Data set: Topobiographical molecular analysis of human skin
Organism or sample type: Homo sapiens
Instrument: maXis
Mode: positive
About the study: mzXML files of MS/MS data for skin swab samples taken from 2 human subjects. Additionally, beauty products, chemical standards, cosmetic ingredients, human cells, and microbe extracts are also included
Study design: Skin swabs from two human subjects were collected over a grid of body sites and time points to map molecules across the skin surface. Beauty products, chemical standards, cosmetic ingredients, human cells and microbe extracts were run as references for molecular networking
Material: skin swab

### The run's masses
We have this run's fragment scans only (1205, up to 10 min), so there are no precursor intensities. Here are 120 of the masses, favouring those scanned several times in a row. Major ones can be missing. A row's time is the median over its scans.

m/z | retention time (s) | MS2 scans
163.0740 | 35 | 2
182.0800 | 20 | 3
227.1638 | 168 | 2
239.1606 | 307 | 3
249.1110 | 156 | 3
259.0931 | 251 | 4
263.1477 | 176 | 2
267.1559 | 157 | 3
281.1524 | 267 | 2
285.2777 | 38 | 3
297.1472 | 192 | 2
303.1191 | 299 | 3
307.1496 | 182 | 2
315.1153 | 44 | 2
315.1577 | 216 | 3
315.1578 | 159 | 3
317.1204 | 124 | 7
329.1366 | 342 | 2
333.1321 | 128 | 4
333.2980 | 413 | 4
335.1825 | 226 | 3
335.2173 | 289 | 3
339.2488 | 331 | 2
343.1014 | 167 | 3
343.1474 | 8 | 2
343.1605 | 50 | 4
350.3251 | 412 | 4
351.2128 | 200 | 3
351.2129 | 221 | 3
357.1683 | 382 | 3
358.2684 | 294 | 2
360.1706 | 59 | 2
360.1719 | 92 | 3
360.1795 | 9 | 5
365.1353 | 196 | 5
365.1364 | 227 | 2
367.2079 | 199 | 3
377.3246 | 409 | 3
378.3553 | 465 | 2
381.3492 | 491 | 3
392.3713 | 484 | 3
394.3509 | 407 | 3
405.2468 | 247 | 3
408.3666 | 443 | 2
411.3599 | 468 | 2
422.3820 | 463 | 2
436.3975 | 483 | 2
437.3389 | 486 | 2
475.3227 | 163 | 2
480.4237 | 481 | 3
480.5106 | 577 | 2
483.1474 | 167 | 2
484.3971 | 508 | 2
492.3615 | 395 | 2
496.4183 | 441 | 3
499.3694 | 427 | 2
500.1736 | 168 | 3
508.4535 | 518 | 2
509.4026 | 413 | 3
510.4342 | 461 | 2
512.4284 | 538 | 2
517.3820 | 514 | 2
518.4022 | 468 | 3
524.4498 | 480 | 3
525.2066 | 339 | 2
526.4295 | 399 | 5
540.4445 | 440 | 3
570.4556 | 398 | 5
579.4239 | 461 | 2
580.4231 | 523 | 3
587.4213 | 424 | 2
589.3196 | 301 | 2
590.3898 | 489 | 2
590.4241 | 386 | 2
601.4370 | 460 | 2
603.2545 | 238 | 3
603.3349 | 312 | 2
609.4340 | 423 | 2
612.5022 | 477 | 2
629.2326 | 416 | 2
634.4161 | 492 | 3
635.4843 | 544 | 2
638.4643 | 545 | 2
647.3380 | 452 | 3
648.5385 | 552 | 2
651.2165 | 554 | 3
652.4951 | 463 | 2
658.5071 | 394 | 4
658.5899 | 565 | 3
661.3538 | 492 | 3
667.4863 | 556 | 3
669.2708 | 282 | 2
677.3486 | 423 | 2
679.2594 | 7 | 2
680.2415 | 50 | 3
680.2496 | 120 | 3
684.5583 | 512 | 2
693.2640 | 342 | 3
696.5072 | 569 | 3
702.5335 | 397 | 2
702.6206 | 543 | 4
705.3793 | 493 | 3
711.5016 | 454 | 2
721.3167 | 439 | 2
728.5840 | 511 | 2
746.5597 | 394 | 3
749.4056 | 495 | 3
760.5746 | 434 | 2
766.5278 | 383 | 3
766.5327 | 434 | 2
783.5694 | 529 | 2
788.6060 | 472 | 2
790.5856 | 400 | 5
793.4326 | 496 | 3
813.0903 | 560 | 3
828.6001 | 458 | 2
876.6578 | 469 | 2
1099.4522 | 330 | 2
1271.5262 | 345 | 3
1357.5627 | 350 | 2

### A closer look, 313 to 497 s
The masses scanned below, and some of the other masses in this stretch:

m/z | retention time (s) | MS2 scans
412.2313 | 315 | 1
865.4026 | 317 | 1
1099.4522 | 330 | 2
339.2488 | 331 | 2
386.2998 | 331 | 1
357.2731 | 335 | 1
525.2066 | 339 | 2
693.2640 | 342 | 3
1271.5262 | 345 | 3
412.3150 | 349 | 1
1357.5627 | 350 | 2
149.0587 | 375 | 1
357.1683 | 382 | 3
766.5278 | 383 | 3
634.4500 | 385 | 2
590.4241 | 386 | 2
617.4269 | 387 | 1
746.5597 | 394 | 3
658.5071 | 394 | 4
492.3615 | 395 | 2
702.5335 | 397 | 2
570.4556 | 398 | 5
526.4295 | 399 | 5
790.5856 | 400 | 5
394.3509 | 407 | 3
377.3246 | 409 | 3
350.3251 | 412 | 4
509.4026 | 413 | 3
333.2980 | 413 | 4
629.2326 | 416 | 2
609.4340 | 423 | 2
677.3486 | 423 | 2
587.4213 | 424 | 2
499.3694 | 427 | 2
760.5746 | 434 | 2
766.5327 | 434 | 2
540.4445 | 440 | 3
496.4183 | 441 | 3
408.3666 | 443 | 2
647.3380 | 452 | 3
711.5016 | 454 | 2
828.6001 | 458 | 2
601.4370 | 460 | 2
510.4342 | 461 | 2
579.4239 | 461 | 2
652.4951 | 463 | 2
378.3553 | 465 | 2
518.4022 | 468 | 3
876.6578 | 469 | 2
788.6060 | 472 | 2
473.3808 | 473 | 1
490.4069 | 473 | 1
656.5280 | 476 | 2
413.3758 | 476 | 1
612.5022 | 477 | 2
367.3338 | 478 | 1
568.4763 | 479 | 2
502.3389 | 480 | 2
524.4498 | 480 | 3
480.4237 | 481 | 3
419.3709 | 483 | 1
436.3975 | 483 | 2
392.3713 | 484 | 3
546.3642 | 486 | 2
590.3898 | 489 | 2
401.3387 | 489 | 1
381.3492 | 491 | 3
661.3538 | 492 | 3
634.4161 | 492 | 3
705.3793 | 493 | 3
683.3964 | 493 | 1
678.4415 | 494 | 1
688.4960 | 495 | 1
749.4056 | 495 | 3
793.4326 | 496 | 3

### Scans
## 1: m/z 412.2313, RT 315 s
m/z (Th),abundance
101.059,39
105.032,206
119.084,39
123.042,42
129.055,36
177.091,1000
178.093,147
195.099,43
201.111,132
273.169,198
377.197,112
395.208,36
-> C21H34NO7+; most likely C21H30O7 as [M+NH4]+. No structure assigned. (p = 0.77).
Annotated peaks: 105.032 C7H5O+; 123.042 C7H7O2+; 177.091 C11H13O2+; 195.099 C11H15O3+; 201.111 C10H17O4+; 273.169 C14H25O5+; 377.197 C21H29O6+

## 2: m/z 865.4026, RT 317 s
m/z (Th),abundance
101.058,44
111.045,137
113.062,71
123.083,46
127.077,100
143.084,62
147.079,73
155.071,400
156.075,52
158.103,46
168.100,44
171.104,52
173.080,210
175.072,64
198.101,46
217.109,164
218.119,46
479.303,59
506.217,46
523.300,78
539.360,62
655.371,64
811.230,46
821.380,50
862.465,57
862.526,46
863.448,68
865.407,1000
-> The ion is C40H65O20+. This ion alone may not settle the call.

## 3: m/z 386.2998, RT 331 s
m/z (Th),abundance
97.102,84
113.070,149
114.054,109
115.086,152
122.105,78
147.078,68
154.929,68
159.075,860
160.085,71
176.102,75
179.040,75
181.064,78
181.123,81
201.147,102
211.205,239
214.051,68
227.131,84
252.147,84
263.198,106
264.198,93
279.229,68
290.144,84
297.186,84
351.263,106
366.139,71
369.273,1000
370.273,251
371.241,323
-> C20H40N3O4+; most likely C20H39N3O4 as [M+H]+. No structure assigned. (p = 0.79).
Annotated peaks: 97.102 C7H13+; 113.070 C5H9N2O+; 114.054 C5H8NO2+; 115.086 C5H11N2O+; 159.075 C6H11N2O3+; 160.085 C9H10N3+; 176.102 C6H14N3O3+; 181.064 C13H9O+; 181.123 C11H17O2+; 201.147 C11H21O3+; 211.205 C14H27O+; 351.263 C20H35N2O3+; 369.273 C20H37N2O4+

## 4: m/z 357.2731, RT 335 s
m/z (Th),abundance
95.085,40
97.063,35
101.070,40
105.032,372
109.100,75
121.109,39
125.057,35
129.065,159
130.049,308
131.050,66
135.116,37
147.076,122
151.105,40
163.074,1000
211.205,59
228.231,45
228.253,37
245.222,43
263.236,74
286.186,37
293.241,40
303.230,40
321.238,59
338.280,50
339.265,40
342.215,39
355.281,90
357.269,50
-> Tentatively Gln-C14:0, CCCCCCCCCCCCCC(=O)NC(CCC(N)=O)C(=O)O or a related isomer (C19H36N2O4, [M+H]+). This scan alone may not settle the call. (p = 0.53).
Annotated peaks: 95.085 C7H11+; 101.070 C4H9N2O+; 105.032 C7H5O+; 109.100 C8H13+; 129.065 C5H9N2O2+; 130.049 C5H8NO3+; 147.076 C5H11N2O3+; 163.074 C10H11O2+; 211.205 C14H27O+; 228.231 C14H30NO+; 263.236 C18H31O+; 293.241 C14H33N2O4+; 303.230 C15H31N2O4+; 339.265 C19H35N2O3+; 357.269 C19H37N2O4+ (precursor)
Chance of each structure for C19H36N2O4 [M+H]+: Gln-C14:0, CCCCCCCCCCCCCC(=O)NC(CCC(N)=O)C(=O)O 15%; 5-amino-5-oxo-4-(tetradecanoylamino)pentanoic acid, CCCCCCCCCCCCCC(=O)NC(CCC(=O)O)C(N)=O 3%; none of these 82%

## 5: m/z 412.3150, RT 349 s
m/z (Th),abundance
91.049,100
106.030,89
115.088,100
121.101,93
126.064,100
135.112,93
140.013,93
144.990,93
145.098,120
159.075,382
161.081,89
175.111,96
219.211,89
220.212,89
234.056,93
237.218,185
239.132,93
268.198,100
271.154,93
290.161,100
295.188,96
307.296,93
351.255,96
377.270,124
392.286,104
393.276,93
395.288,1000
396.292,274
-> Ion formula probably C22H42N3O4+. This scan alone may not settle the call. (p = 0.78).
Annotated peaks: 91.049 C2H7N2O2+; 121.101 C9H13+; 126.064 C5H8N3O+; 135.112 C5H15N2O2+; 145.098 C6H13N2O2+; 159.075 C6H11N2O3+; 175.111 C12H15O+; 219.211 C16H27+; 237.218 C16H29O+; 268.198 C14H26N3O2+; 295.188 C17H27O4+; 307.296 C21H39O+; 395.288 C22H39N2O4+

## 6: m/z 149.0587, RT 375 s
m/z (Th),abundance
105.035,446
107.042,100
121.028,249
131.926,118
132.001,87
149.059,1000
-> Ion formula probably C9H9O2+. (p = 0.60).
Annotated peaks: 105.035 C7H5O+; 121.028 C7H5O2+; 149.059 C9H9O2+ (precursor)

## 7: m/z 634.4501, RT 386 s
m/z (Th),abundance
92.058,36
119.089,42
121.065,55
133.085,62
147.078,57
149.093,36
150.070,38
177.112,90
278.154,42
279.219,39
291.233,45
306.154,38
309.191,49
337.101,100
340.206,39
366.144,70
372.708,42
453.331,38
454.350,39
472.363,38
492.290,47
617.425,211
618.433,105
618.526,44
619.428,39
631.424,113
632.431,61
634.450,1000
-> [M+NH4]+ of C33H60O10; best candidate, uncertain: Nonoxynol-9, CCCCCCCCCc1ccc(OCCOCCOCCOCCOCCOCCOCCOCCOCCO)cc1. (p = 0.61).
Annotated peaks: 121.065 C8H9O+; 133.085 C6H13O3+; 177.112 C8H17O4+; 278.154 C19H20NO+; 291.233 C19H31O2+; 306.154 C13H24NO7+; 309.191 C14H29O7+; 454.350 C26H48NO5+; 472.363 C26H50NO6+; 617.425 C33H61O10+; 634.450 C33H64NO10+ (precursor)
Chance of each structure for C33H60O10 [M+NH4]+: Nonoxynol-9, CCCCCCCCCc1ccc(OCCOCCOCCOCCOCCOCCOCCOCCOCCO)cc1 61%; none of these 39%

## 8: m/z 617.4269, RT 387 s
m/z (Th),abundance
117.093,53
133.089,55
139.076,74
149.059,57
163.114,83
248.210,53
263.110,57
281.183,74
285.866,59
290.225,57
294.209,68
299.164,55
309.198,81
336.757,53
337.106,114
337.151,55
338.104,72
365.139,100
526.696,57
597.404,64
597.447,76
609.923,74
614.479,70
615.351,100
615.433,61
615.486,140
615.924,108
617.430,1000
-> Appears at about the same time as scan 7, and together they fit one molecule, C33H60O10, as [M+NH4]+ there and [M+H]+ here. So this ion is probably C33H61O10+.

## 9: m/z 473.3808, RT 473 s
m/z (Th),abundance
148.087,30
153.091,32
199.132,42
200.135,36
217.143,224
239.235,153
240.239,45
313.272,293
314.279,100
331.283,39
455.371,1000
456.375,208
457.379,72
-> Ion formula probably C27H53O6+.
Annotated peaks: 199.132 C11H19O3+; 217.143 C11H21O4+; 239.235 C16H31O+; 313.272 C19H37O3+; 455.371 C27H51O5+

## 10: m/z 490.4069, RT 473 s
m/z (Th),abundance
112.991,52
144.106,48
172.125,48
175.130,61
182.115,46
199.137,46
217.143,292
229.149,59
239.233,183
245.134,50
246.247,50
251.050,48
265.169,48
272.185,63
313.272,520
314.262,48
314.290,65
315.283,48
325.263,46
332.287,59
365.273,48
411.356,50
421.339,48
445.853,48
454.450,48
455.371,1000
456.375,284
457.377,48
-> Ion formula probably C27H56NO6+.
Annotated peaks: 182.115 C10H16NO2+; 217.143 C11H21O4+; 239.233 C16H31O+; 245.134 C12H21O5+; 313.272 C19H37O3+; 455.371 C27H51O5+

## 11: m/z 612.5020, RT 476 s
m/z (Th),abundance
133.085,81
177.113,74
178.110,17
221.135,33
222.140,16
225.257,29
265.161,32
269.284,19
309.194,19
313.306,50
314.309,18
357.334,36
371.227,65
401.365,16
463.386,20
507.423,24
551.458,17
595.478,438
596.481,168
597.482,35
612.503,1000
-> Tentatively CCCCCCCCCCCCCCCCOCCOCCOCCOCCOCCOCCOCCOCCO or a related isomer (C32H66O9, [M+NH4]+). (p = 0.55).
Annotated peaks: 225.257 C16H33+; 265.161 C12H25O6+; 269.284 C18H37O+; 313.306 C20H41O2+; 371.227 C16H35O9+; 507.423 C28H59O7+; 595.478 C32H67O9+; 612.503 C32H70NO9+ (precursor)

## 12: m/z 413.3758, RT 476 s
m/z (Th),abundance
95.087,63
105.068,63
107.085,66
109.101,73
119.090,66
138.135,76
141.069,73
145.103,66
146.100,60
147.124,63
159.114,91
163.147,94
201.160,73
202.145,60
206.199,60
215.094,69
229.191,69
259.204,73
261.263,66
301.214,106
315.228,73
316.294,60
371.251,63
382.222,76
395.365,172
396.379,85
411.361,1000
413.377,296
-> Ion formula probably C29H49O+.

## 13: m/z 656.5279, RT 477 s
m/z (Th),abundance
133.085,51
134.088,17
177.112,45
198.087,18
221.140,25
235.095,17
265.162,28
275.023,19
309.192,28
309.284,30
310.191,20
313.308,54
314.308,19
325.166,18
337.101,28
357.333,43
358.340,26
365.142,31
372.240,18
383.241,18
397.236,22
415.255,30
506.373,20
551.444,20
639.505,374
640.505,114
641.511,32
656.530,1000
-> C34H74NO10+; most likely C34H70O10 as [M+NH4]+. No structure assigned. This scan alone may not settle the call. (p = 0.78).
Annotated peaks: 235.095 C13H15O4+; 265.162 C12H25O6+; 313.308 C20H41O2+; 357.333 C22H45O3+; 415.255 C18H39O10+; 551.444 C30H63O8+; 639.505 C34H71O10+; 656.530 C34H74NO10+ (precursor)
Chance of each structure for C34H70O10 [M+NH4]+: CCCCCCCCCCCCCCCCOCCOCCOCCOCCOCCOCCOCCOCCOCCO 37%; none of these 63%

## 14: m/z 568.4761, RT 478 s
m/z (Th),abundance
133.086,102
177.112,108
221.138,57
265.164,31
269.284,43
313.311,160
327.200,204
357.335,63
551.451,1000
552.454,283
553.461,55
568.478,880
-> Tentatively CCCCCCCCCCCCCCCCOCCOCCOCCOCCOCCOCCOCCO or a related isomer (C30H62O8, [M+NH4]+). (p = 0.52). Likely class: Organooxygen compounds.
Annotated peaks: 269.284 C18H37O+; 327.200 C14H31O8+; 551.451 C30H63O8+; 568.478 C30H66NO8+ (precursor)

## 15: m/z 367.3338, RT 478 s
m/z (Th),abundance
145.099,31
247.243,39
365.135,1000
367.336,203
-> Ion formula probably C27H43+. This scan alone may not settle the call. Much of the strong signal is not assigned to this ion.

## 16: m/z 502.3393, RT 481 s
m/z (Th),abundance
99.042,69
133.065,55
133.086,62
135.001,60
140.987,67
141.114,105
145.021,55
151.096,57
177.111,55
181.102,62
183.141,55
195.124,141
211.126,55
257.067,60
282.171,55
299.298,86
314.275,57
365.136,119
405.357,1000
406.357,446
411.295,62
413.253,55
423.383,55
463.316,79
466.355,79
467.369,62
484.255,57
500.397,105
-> Tentatively CCCCCCCCCCCCCCCOCCOCCOCCOCCOS(=O)(=O)O or a related isomer (C23H48O8S, [M+NH4]+). (p = 0.58). Likely class: Organic sulfuric acids and derivatives. This scan alone may not settle the call.
Annotated peaks: 99.042 C5H7O2+; 133.065 C9H9O+; 133.086 C6H13O3+; 151.096 C6H15O4+; 177.111 C8H17O4+; 282.171 C12H28NO4S+; 405.357 C23H49O5+; 411.295 C20H43O8+; 413.253 C19H41O7S+

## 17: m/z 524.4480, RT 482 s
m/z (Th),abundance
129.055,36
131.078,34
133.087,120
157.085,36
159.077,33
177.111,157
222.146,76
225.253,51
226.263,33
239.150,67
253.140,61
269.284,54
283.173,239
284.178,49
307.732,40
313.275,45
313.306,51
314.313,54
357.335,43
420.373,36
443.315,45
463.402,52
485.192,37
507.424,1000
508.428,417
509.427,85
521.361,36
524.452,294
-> C28H62NO7+; most likely C28H58O7 as [M+NH4]+. No structure assigned. (p = 0.93). Likely class: Organooxygen compounds. This scan alone may not settle the call.
Annotated peaks: 222.146 C13H20NO2+; 269.284 C18H37O+; 283.173 C12H27O7+; 463.402 C26H55O6+; 507.424 C28H59O7+; 524.452 C28H62NO7+ (precursor)
Chance of each structure for C28H58O7 [M+NH4]+: CCCCCCCCCCCCCCCCOCCOCCOCCOCCOCCOCCO 47%; none of these 53%

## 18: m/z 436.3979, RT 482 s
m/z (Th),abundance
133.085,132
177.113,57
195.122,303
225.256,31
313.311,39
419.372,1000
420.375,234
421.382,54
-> Tentatively 2-[2-[2-(2-hexadecoxyethoxy)ethoxy]ethoxy]ethanol, CCCCCCCCCCCCCCCCOCCOCCOCCOCCO or a related isomer (C24H50O5, [M+NH4]+). (p = 0.54). Likely class: Organooxygen compounds.
Annotated peaks: 195.122 C8H19O5+; 419.372 C24H51O5+

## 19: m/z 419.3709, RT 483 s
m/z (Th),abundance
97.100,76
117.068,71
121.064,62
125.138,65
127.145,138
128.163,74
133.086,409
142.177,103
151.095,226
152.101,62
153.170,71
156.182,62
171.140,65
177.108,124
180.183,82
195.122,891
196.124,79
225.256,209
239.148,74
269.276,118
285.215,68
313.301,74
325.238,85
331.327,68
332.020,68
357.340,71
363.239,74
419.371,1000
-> Appears at about the same time as scan 18, and together they fit one molecule, C24H50O5, as [M+NH4]+ there and [M+H]+ here. The ion is then C24H51O5+.
Annotated peaks: 97.100 C7H13+; 117.068 C9H9+; 121.064 C8H9O+; 151.095 C6H15O4+; 195.122 C8H19O5+; 225.256 C16H33+; 419.371 C24H51O5+ (precursor)
Chance of each structure for C24H50O5 [M+H]+: 2-[2-[2-(2-hexadecoxyethoxy)ethoxy]ethoxy]ethanol, CCCCCCCCCCCCCCCCOCCOCCOCCOCCO 38%; CCCCCCC(CCC(CC)CCCC)OCCOCCOCCOCCO 3%; 2-[2-[2-(2-hexadecan-6-yloxyethoxy)ethoxy]ethoxy]ethanol, CCCCCCCCCCC(CCCCC)OCCOCCOCCOCCO 3%; none of these 56%

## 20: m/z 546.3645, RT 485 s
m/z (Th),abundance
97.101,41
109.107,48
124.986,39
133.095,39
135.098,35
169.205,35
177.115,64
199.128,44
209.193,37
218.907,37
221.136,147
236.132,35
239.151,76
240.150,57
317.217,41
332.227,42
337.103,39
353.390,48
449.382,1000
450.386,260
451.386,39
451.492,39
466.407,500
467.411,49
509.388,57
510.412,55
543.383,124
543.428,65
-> Tentatively CCCCCCCCCCCCCCCOCCOCCOCCOCCOCCOS(=O)(=O)O or a related isomer (C25H52O9S, [M+NH4]+). (p = 0.50).
Annotated peaks: 97.101 C7H13+; 449.382 C25H53O6+

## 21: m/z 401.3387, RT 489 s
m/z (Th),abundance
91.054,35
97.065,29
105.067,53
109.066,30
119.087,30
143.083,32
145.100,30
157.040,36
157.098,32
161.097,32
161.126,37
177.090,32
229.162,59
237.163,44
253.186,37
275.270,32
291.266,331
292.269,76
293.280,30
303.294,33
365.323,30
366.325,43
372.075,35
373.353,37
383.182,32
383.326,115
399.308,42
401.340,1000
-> The ion is C27H45O2+. This scan alone may not settle the call. (p = 0.91).
Annotated peaks: 91.054 C7H7+; 97.065 C6H9O+; 119.087 C9H11+; 143.083 C11H11+; 145.100 C11H13+; 161.097 C11H13O+; 177.090 C11H13O2+; 275.270 C20H35+; 291.266 C20H35O+; 293.280 C20H37O+; 383.326 C27H43O+; 401.340 C27H45O2+ (precursor)
Chance of each structure for C27H44O2 [M+H]+: alfacalcidol, C=C1C(=CC=C2CCCC3(C)C2CCC3C(C)CCCC(C)C)CC(O)CC1O 38%; cholesta-5,7-dien-3beta,25-diol, CC(CCCC(C)(C)O)C1CCC2C3=CC=C4CC(O)CCC4(C)C3CCC21C 4%; Cholesta-5,7-diene-1,3-diol, CC(C)CCCC(C)C1CCC2C3=CC=C4CC(O)CC(O)C4(C)C3CCC21C 3%; none of these 55%

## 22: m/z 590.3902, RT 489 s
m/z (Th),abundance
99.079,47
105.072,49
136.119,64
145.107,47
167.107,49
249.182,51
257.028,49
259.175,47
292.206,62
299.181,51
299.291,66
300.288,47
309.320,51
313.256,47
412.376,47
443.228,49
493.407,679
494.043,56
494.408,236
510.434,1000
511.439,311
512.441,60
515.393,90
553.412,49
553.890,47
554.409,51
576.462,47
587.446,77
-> Ion formula probably C27H60NO10S+.

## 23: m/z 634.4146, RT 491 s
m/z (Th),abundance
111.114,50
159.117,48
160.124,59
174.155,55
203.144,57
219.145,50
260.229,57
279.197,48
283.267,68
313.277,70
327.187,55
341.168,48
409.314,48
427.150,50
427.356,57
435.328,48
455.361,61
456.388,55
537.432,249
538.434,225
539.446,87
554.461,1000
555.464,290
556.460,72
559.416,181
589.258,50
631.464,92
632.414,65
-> Ion formula probably C29H64NO11S+. This scan alone may not settle the call.

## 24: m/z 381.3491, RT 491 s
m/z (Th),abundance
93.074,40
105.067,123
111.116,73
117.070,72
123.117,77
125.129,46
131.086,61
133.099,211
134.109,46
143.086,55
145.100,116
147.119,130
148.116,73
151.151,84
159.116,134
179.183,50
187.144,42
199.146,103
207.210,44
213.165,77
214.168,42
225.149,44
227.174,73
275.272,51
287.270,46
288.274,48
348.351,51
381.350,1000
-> Ion formula probably C28H45+. This scan alone may not settle the call. (p = 0.77).
Annotated peaks: 111.116 C8H15+; 117.070 C9H9+; 123.117 C9H15+; 131.086 C10H11+; 133.099 C10H13+; 143.086 C11H11+; 145.100 C11H13+; 159.116 C12H15+; 199.146 C15H19+; 207.210 C15H27+; 213.165 C16H21+; 275.272 C20H35+; 287.270 C21H35+; 381.350 C28H45+ (precursor)
Chance of each structure for C28H44 [M+H]+: C=C(CCC(C)C1CCC2C3CC=C4C=CCCC4(C)C3CCC12C)C(C)C 10%; CC(C)C(C)CCC(C)C1CCC2C3C=CC4=CC=CCC4(C)C3CCC12C 4%; CC(C)CCCC(C)C1CCC2C3=CC=C4C=CCCC4(C)C3(C)CCC21C 3%; none of these 83%

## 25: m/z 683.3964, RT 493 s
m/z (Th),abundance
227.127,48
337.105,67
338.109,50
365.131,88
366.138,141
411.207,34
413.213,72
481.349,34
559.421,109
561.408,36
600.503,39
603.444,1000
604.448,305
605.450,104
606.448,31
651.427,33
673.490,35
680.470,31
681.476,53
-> C31H64NaO12S+; most likely C31H64O12S as [M+Na]+. No structure assigned. (p = 0.86).
Annotated peaks: 559.421 C29H60NaO8+; 603.444 C31H64NaO9+
Chance of each structure for C31H64O12S [M+Na]+: CCCCCCCCCCCCCCCOCCOCCOCCOCCOCCOCCOCCOCCOS(=O)(=O)O (in silico) 19%; none of these 81%

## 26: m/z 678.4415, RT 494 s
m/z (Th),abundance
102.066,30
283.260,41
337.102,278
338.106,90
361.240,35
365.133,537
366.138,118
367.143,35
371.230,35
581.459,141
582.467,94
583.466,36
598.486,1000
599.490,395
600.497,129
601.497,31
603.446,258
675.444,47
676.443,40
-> Comes out with scan 25, and together they fit one molecule, C31H64O12S, as [M+Na]+ there and [M+NH4]+ here. The ion is then C31H68NO12S+.

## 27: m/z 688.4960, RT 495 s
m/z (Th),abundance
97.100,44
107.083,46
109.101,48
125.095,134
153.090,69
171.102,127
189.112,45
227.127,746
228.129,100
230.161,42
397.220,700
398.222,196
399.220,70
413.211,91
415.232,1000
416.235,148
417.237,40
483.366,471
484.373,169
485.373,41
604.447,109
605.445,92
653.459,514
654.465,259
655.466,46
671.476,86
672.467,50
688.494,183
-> Ion formula probably C37H70NO10+.
Annotated peaks: 97.100 C7H13+; 107.083 C8H11+; 109.101 C8H13+; 125.095 C8H13O+; 153.090 C9H13O2+; 171.102 C9H15O3+; 189.112 C9H17O4+; 227.127 C12H19O4+; 399.220 C17H35O10+; 415.232 C21H35O8+; 483.366 C28H51O6+; 604.447 C36H62NO6+; 653.459 C37H65O9+; 671.476 C37H67O10+; 672.467 C36H66NO10+; 688.494 C37H70NO10+ (precursor)

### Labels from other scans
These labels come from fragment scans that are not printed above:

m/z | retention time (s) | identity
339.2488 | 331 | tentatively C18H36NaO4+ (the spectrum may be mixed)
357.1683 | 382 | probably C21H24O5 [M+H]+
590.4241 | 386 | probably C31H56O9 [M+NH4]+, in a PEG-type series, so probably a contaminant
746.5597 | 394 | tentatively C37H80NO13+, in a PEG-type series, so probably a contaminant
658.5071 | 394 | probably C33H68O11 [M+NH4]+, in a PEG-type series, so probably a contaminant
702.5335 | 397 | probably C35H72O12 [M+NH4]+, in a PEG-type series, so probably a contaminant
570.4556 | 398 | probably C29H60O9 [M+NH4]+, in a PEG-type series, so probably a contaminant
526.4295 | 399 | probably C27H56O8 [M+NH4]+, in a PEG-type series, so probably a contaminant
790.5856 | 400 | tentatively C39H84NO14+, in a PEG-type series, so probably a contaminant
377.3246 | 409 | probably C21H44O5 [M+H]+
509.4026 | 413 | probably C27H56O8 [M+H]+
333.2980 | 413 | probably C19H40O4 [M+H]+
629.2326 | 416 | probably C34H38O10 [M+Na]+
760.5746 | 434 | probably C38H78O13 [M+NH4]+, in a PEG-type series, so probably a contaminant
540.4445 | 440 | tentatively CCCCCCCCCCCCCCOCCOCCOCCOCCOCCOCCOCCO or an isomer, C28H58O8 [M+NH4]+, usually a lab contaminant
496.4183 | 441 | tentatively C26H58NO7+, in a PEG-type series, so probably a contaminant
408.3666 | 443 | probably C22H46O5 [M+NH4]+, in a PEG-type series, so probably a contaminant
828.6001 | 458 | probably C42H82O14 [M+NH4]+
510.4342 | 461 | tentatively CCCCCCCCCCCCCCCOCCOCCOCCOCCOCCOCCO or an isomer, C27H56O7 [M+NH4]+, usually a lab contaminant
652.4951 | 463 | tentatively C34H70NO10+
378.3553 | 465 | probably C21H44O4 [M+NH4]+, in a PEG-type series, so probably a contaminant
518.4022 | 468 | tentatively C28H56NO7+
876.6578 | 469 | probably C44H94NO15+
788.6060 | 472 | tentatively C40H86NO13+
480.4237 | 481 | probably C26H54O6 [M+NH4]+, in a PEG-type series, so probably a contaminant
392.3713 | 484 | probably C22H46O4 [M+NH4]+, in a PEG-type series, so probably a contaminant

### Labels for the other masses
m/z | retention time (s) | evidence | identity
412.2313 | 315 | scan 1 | probably C21H30O7 [M+NH4]+
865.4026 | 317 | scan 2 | probably C40H65O20+
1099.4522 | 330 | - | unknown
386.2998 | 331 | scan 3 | probably C20H39N3O4 [M+H]+
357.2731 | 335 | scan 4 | tentatively Gln-C14:0 or an isomer, C19H36N2O4 [M+H]+
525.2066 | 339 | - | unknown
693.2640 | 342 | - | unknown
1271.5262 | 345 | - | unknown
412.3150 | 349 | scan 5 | tentatively C22H42N3O4+
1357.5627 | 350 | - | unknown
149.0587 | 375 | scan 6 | tentatively C9H9O2+
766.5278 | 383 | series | likely an ethoxylated polymer, one of a series 44.026 Da apart in neutral mass
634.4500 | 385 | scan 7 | tentatively Nonoxynol-9, C33H60O10 [M+NH4]+, usually a lab contaminant
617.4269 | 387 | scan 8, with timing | probably [M+H]+ of the molecule that gives 634.4500 (tentatively Nonoxynol-9), usually a lab contaminant
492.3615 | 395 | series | likely an ethoxylated polymer, one of a series 44.026 Da apart in neutral mass
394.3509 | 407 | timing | probably [M+NH4]+ of the molecule that gives 377.3246 (C21H44O5)
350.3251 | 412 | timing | probably [M+NH4]+ of the molecule that gives 333.2980 (C19H40O4)
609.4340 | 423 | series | likely an ethoxylated polymer, one of a series 44.026 Da apart in neutral mass
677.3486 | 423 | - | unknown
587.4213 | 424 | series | likely an ethoxylated polymer, one of a series 44.026 Da apart in neutral mass
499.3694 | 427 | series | likely an ethoxylated polymer, one of a series 44.026 Da apart in neutral mass
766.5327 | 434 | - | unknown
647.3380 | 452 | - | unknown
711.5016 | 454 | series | likely an ethoxylated polymer, one of a series 44.026 Da apart in neutral mass
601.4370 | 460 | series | likely an ethoxylated polymer, one of a series 44.026 Da apart in neutral mass
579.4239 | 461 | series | likely an ethoxylated polymer, one of a series 44.026 Da apart in neutral mass
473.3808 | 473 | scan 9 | tentatively C27H53O6+
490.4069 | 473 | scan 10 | tentatively C27H56NO6+
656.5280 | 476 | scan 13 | probably C34H70O10 [M+NH4]+, in a PEG-type series, so probably a contaminant
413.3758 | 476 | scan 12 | tentatively C29H49O+
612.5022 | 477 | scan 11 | tentatively CCCCCCCCCCCCCCCCOCCOCCOCCOCCOCCOCCOCCOCCO or an isomer, C32H66O9 [M+NH4]+, usually a lab contaminant
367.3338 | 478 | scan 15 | tentatively C27H43+ (the spectrum may be mixed)
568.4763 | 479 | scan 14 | tentatively CCCCCCCCCCCCCCCCOCCOCCOCCOCCOCCOCCOCCO or an isomer, C30H62O8 [M+NH4]+, usually a lab contaminant
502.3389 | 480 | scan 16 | tentatively CCCCCCCCCCCCCCCOCCOCCOCCOCCOS(=O)(=O)O or an isomer, C23H48O8S [M+NH4]+, usually a lab contaminant
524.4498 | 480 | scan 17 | probably C28H58O7 [M+NH4]+, in a PEG-type series, so probably a contaminant
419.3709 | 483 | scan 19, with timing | probably [M+H]+ of the molecule that gives 436.3975 (C24H50O5), usually a lab contaminant
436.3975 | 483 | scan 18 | tentatively 2-[2-[2-(2-hexadecoxyethoxy)ethoxy]ethoxy]ethanol or an isomer, C24H50O5 [M+NH4]+, usually a lab contaminant
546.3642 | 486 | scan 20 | tentatively CCCCCCCCCCCCCCCOCCOCCOCCOCCOCCOS(=O)(=O)O or an isomer, C25H52O9S [M+NH4]+, usually a lab contaminant
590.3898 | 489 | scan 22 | tentatively C27H60NO10S+, in a PEG-type series, so probably a contaminant
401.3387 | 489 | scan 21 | probably C27H45O2+
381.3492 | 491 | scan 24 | tentatively C28H45+
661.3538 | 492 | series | likely an ethoxylated polymer, one of a series 44.026 Da apart in neutral mass
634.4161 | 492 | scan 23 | tentatively C29H64NO11S+, in a PEG-type series, so probably a contaminant
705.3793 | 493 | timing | probably [M+2Na-H]+ of the molecule that gives 683.3964 (C31H64O12S)
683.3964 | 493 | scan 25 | probably C31H64O12S [M+Na]+
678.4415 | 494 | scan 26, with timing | probably [M+NH4]+ of the molecule that gives 683.3964 (C31H64O12S)
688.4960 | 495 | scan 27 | tentatively C37H70NO10+
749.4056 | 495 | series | likely an ethoxylated polymer, one of a series 44.026 Da apart in neutral mass
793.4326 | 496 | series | likely an ethoxylated polymer, one of a series 44.026 Da apart in neutral mass

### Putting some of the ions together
- At 385 s, 2 masses probably come from one molecule, tentatively Nonoxynol-9 (C33H60O10), usually a lab contaminant: 634.4500 [M+NH4]+ and 617.4269 [M+H]+.
- At 409 s, 2 masses probably come from one molecule, C21H44O5: 377.3246 [M+H]+ and 394.3509 [M+NH4]+.
- At 413 s, 2 masses probably come from one molecule, C19H40O4: 333.2980 [M+H]+ and 350.3251 [M+NH4]+.
- At 483 s, 2 masses probably come from one molecule, tentatively 2-[2-[2-(2-hexadecoxyethoxy)ethoxy]ethoxy]ethanol or an isomer (C24H50O5), usually a lab contaminant: 436.3975 [M+NH4]+ and 419.3709 [M+H]+.
- At 493 s, 3 masses probably come from one molecule, C31H64O12S: 683.3964 [M+Na]+, 678.4415 [M+NH4]+ and 705.3793 [M+2Na-H]+.